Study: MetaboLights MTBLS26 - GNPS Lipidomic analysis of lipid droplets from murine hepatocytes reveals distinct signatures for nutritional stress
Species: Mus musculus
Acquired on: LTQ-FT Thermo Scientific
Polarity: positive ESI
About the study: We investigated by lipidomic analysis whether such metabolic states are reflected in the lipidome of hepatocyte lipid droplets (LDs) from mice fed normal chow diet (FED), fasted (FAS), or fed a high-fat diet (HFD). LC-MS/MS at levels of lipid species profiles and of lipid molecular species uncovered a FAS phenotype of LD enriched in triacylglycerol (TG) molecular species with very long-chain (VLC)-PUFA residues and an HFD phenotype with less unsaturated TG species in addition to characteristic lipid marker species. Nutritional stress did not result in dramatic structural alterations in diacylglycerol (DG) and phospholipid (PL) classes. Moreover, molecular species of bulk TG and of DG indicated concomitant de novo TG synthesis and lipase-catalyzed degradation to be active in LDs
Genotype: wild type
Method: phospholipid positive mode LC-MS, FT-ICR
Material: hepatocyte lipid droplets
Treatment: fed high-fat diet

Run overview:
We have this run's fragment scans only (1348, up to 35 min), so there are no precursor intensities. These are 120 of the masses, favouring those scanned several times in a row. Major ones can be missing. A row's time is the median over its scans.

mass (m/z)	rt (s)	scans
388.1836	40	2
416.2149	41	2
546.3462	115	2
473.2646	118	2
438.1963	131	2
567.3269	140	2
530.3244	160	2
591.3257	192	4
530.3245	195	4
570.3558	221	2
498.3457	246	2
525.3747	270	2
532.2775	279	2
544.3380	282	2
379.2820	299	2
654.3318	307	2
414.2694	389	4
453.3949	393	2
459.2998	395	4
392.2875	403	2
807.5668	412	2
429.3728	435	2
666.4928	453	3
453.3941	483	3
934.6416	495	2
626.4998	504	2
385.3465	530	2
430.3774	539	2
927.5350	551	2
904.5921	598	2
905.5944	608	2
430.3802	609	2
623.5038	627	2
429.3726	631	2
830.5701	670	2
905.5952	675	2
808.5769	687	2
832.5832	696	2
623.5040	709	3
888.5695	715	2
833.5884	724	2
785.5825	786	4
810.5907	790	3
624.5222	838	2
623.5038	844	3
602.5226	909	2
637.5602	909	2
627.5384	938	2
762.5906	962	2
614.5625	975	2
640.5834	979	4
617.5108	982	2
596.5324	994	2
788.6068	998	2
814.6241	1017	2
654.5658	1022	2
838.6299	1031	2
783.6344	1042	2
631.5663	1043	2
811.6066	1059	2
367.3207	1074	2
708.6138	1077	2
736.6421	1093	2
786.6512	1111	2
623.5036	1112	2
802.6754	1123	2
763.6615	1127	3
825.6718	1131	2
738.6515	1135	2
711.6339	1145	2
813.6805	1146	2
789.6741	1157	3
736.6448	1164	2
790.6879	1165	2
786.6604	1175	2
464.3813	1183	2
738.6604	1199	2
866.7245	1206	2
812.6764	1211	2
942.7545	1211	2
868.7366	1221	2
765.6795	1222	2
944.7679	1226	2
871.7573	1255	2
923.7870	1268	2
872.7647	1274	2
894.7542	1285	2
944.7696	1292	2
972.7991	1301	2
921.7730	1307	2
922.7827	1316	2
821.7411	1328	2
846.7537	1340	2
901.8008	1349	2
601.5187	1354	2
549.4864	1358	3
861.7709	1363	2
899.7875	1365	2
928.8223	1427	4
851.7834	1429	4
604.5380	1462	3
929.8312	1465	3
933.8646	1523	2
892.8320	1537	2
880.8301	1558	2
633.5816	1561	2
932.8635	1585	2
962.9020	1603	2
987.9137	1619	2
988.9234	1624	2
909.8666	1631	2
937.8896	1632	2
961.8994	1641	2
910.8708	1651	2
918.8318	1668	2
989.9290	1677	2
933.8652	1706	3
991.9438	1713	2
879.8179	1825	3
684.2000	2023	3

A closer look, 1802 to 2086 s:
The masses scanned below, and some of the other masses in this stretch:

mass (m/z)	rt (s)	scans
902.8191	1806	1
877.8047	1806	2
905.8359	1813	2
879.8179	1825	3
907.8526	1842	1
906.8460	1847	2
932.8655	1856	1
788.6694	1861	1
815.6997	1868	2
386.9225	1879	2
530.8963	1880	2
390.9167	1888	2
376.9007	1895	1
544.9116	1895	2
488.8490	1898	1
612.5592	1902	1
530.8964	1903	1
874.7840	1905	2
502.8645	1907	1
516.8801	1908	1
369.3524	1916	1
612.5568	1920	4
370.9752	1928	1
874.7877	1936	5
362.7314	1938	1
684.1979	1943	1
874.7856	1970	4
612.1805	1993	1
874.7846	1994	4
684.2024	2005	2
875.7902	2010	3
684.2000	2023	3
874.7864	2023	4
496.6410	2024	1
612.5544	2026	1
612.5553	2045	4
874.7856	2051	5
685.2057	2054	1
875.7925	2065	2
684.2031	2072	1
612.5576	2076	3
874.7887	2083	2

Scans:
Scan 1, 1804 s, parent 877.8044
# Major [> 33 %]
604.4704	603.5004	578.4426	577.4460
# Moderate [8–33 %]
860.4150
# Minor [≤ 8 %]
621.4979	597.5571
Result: Tentative composition C55H106NO6+. What was isolated is the M+1 isotope of that ion.

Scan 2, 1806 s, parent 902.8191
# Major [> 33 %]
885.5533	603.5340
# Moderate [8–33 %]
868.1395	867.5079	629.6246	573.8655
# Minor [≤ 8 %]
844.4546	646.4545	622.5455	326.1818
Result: Tentative composition C57H108NO6+.
Peak assignments:
m/z 629.6246 C43H81O2+
m/z 622.5455 C38H72NO5+
m/z 603.5340 C39H71O4+

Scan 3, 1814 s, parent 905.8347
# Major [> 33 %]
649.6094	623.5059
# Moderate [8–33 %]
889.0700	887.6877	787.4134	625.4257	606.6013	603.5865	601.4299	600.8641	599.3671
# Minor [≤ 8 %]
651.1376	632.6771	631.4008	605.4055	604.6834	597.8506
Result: Tentative composition C57H110NO6+. What was isolated is the M+1 isotope of that ion.

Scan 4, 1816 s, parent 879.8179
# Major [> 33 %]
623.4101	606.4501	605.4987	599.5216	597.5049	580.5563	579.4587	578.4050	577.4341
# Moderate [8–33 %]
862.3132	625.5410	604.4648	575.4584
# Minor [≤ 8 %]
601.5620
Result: Tentative composition C55H108NO6+. What was isolated is the M+1 isotope of that ion.

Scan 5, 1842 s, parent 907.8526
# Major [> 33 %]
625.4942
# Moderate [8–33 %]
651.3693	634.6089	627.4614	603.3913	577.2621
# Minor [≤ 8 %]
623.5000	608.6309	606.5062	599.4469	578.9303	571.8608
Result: Tentative composition C57H112NO6+. What was isolated is the M+1 isotope of that ion.

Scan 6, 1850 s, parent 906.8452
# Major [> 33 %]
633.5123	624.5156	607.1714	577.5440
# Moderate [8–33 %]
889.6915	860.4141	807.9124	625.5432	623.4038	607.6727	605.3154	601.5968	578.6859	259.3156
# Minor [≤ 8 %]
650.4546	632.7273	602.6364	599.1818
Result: Tentative composition C57H112NO6+. A better scan would help confirm this.
Peak assignments:
m/z 625.5432 C38H73O6+
m/z 624.5156 C37H70NO6+
m/z 607.6727 C42H87O+
m/z 601.5968 C41H77O2+

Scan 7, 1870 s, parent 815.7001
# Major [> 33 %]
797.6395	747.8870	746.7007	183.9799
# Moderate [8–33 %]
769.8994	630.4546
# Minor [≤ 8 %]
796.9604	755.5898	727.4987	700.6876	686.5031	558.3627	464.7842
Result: Tentative composition C47H96N2O6P+.

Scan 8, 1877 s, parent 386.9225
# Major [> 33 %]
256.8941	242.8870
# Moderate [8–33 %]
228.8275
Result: Reads as inorganic or metal-containing ion.

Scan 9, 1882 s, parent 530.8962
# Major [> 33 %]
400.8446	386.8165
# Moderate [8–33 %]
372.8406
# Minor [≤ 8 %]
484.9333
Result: Reads as inorganic or metal-containing ion.

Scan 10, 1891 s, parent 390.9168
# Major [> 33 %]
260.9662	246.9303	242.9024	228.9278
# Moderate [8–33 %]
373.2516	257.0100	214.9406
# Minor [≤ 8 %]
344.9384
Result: Reads as inorganic or metal-containing ion.

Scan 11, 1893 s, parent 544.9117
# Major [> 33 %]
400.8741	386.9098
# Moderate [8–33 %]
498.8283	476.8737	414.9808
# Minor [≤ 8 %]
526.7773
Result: Reads as inorganic or metal-containing ion.

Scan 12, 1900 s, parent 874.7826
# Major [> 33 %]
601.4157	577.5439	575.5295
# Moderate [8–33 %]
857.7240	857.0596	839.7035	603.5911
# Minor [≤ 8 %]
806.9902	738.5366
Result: Tentative composition C55H104NO6+. A better scan would help confirm this.
Peak assignments:
m/z 575.5295 C34H71O6+

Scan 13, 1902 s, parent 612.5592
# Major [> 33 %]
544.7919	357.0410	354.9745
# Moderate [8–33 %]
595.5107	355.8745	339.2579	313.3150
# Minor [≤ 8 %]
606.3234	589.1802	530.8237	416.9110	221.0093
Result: Tentative composition C37H74NO5+. A better scan would help confirm this. Some main peaks are unassigned, so the spectrum may be mixed.

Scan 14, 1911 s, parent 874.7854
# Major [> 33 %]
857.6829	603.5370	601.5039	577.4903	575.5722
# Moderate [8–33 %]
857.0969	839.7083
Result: Tentative composition C55H104NO6+. Class: Glycerolipids.
Peak assignments:
m/z 603.5370 C39H71O4+
m/z 575.5722 C39H75O2+

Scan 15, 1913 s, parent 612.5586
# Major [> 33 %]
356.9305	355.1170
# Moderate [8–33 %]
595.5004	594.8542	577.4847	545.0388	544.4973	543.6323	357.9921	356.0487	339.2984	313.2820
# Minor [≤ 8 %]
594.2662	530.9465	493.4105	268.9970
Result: Tentative composition C37H74NO5+. A better scan would help confirm this. Some main peaks are unassigned, so the spectrum may be mixed.

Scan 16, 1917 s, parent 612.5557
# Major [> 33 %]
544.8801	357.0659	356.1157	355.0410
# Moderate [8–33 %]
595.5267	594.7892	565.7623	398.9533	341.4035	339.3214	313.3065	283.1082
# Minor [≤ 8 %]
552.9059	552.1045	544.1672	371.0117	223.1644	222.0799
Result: Tentative composition C37H74NO5+. A better scan would help confirm this. Some main peaks are unassigned, so the spectrum may be mixed.

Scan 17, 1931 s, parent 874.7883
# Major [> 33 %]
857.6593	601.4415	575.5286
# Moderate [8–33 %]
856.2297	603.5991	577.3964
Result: Tentative composition C55H104NO6+. Some main peaks are unassigned, so the spectrum may be mixed.

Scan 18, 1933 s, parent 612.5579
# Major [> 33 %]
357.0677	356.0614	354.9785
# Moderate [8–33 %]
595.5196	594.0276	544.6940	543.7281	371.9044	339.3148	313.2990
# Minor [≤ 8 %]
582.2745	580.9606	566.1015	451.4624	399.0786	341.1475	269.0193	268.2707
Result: Tentative composition C37H74NO5+. A better scan would help confirm this. Some main peaks are unassigned, so the spectrum may be mixed.

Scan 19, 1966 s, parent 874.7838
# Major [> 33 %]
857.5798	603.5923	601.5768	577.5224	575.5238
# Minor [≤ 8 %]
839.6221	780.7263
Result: Tentative composition C55H104NO6+.
Peak assignments:
m/z 780.7263 C52H94NO3+
m/z 601.5768 C37H77O5+
m/z 577.5224 C37H69O4+
m/z 575.5238 C34H71O6+

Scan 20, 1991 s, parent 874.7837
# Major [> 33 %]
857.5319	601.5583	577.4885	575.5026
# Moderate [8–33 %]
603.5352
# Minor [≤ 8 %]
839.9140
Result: Ion C55H104NO6+, likely [M+NH4]+ of C55H100O6; structure open. Class: Glycerolipids.
Peak assignments:
m/z 603.5352 C39H71O4+
m/z 601.5583 C40H73O3+
m/z 575.5026 C37H67O4+

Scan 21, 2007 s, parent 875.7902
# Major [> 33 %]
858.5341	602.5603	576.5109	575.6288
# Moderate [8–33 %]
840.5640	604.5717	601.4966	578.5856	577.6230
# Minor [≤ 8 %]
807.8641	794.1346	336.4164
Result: Tentative composition C55H104NO6+.

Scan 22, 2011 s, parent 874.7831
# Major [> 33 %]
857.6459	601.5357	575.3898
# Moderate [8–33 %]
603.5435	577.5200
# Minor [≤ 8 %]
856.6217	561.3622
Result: Tentative composition C55H104NO6+.
Peak assignments:
m/z 601.5357 C36H73O6+
m/z 577.5200 C37H69O4+

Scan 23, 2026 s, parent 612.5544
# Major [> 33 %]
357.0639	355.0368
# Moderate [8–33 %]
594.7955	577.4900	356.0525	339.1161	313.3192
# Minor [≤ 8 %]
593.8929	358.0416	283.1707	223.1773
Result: Tentative composition C37H74NO5+. A better scan would help confirm this. Some main peaks are unassigned, so the spectrum may be mixed.

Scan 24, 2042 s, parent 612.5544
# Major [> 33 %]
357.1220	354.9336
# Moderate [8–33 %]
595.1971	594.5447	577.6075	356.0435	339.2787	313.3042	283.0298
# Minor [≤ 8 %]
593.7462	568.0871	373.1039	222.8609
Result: Tentative composition C37H74NO5+. A better scan would help confirm this. Some main peaks are unassigned, so the spectrum may be mixed.

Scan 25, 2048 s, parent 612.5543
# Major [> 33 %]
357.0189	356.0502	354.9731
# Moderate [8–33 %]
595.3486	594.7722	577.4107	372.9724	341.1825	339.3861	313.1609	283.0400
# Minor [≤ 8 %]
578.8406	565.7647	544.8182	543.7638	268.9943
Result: Tentative composition C37H74NO5+. A better scan would help confirm this. Some main peaks are unassigned, so the spectrum may be mixed.

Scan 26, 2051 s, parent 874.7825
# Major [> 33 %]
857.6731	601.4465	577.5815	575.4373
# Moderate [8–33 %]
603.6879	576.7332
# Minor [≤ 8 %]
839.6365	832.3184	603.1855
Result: Tentative composition C55H104NO6+. A better scan would help confirm this. Some main peaks are unassigned, so the spectrum may be mixed.

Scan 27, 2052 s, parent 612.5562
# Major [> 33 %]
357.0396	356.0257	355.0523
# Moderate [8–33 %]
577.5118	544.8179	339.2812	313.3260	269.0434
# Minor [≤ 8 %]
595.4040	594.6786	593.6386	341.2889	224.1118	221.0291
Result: Tentative composition C37H74NO5+. Some main peaks are unassigned, so the spectrum may be mixed.

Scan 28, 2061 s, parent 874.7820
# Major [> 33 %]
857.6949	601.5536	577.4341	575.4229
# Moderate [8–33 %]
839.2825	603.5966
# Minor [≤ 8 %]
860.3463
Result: Tentative composition C55H104NO6+. A better scan would help confirm this. Some main peaks are unassigned, so the spectrum may be mixed.

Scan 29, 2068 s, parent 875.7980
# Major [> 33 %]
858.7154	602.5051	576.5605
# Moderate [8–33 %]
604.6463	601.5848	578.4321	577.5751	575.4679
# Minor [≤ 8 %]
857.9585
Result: Tentative composition C55H104NO6+. What was isolated is the M+1 isotope of that ion.

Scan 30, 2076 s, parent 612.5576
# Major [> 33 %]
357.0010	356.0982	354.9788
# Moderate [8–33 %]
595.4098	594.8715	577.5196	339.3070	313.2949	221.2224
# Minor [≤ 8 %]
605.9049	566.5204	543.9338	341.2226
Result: Tentative composition C37H74NO5+. Some main peaks are unassigned, so the spectrum may be mixed.

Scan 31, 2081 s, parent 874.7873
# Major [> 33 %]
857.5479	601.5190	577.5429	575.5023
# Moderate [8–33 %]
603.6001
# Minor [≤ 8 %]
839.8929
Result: Tentative composition C55H104NO6+. Class: Glycerolipids.
Peak assignments:
m/z 601.5190 C39H69O4+
m/z 575.5023 C37H67O4+

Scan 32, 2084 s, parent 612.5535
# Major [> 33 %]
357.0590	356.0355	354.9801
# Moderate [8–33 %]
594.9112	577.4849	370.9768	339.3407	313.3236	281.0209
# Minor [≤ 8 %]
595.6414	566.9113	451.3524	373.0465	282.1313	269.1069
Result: Tentative composition C37H74NO5+. A better scan would help confirm this. Some main peaks are unassigned, so the spectrum may be mixed.

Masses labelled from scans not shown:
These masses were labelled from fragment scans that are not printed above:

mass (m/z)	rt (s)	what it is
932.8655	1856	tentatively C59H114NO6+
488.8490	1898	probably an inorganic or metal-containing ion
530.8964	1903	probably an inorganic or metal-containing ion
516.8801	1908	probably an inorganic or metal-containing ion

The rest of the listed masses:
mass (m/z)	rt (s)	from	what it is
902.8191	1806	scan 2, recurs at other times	tentatively C57H108NO6+ (perhaps background, or a peak's tail)
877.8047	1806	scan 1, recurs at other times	perhaps an isotope peak of C55H106NO6+ (perhaps background, or a peak's tail)
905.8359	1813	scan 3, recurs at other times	perhaps an isotope peak of C57H110NO6+ (perhaps background, or a peak's tail)
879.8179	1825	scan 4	perhaps an isotope peak of C55H108NO6+
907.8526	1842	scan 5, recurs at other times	perhaps an isotope peak of C57H112NO6+ (perhaps background, or a peak's tail)
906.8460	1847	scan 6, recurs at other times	tentatively C57H112NO6+ (perhaps background, or a peak's tail)
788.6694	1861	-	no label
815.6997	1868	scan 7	tentatively C47H96N2O6P+
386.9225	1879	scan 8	probably an inorganic or metal-containing ion
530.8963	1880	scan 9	probably an inorganic or metal-containing ion
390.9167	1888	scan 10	probably an inorganic or metal-containing ion
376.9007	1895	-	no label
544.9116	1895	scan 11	probably an inorganic or metal-containing ion
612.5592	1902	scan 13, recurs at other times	tentatively C37H74NO5+ (the spectrum may be mixed) (perhaps background, or a peak's tail)
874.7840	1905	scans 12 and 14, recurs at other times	tentatively C55H104NO6+ (perhaps background, or a peak's tail)
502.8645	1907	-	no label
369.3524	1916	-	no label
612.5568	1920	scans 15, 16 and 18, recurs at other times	tentatively C37H74NO5+ (the spectrum may be mixed) (perhaps background, or a peak's tail)
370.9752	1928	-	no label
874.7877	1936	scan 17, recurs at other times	tentatively C55H104NO6+ (the spectrum may be mixed) (perhaps background, or a peak's tail)
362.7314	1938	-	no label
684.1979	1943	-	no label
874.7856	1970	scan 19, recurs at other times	tentatively C55H104NO6+ (perhaps background, or a peak's tail)
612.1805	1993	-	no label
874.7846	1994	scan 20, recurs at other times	probably C55H100O6 [M+NH4]+ (perhaps background, or a peak's tail)
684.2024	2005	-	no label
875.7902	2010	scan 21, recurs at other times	perhaps an isotope peak of C55H104NO6+ (perhaps background, or a peak's tail)
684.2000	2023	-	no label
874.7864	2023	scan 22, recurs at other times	tentatively C55H104NO6+ (perhaps background, or a peak's tail)
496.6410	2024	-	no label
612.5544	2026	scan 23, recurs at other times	tentatively C37H74NO5+ (the spectrum may be mixed) (perhaps background, or a peak's tail)
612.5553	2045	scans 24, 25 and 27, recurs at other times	tentatively C37H74NO5+ (the spectrum may be mixed) (perhaps background, or a peak's tail)
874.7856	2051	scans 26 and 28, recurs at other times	tentatively C55H104NO6+ (the spectrum may be mixed) (perhaps background, or a peak's tail)
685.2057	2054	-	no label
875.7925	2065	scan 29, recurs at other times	perhaps an isotope peak of C55H104NO6+ (perhaps background, or a peak's tail)
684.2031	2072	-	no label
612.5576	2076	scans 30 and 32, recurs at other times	tentatively C37H74NO5+ (the spectrum may be mixed) (perhaps background, or a peak's tail)
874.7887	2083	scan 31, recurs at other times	tentatively C55H104NO6+ (perhaps background, or a peak's tail)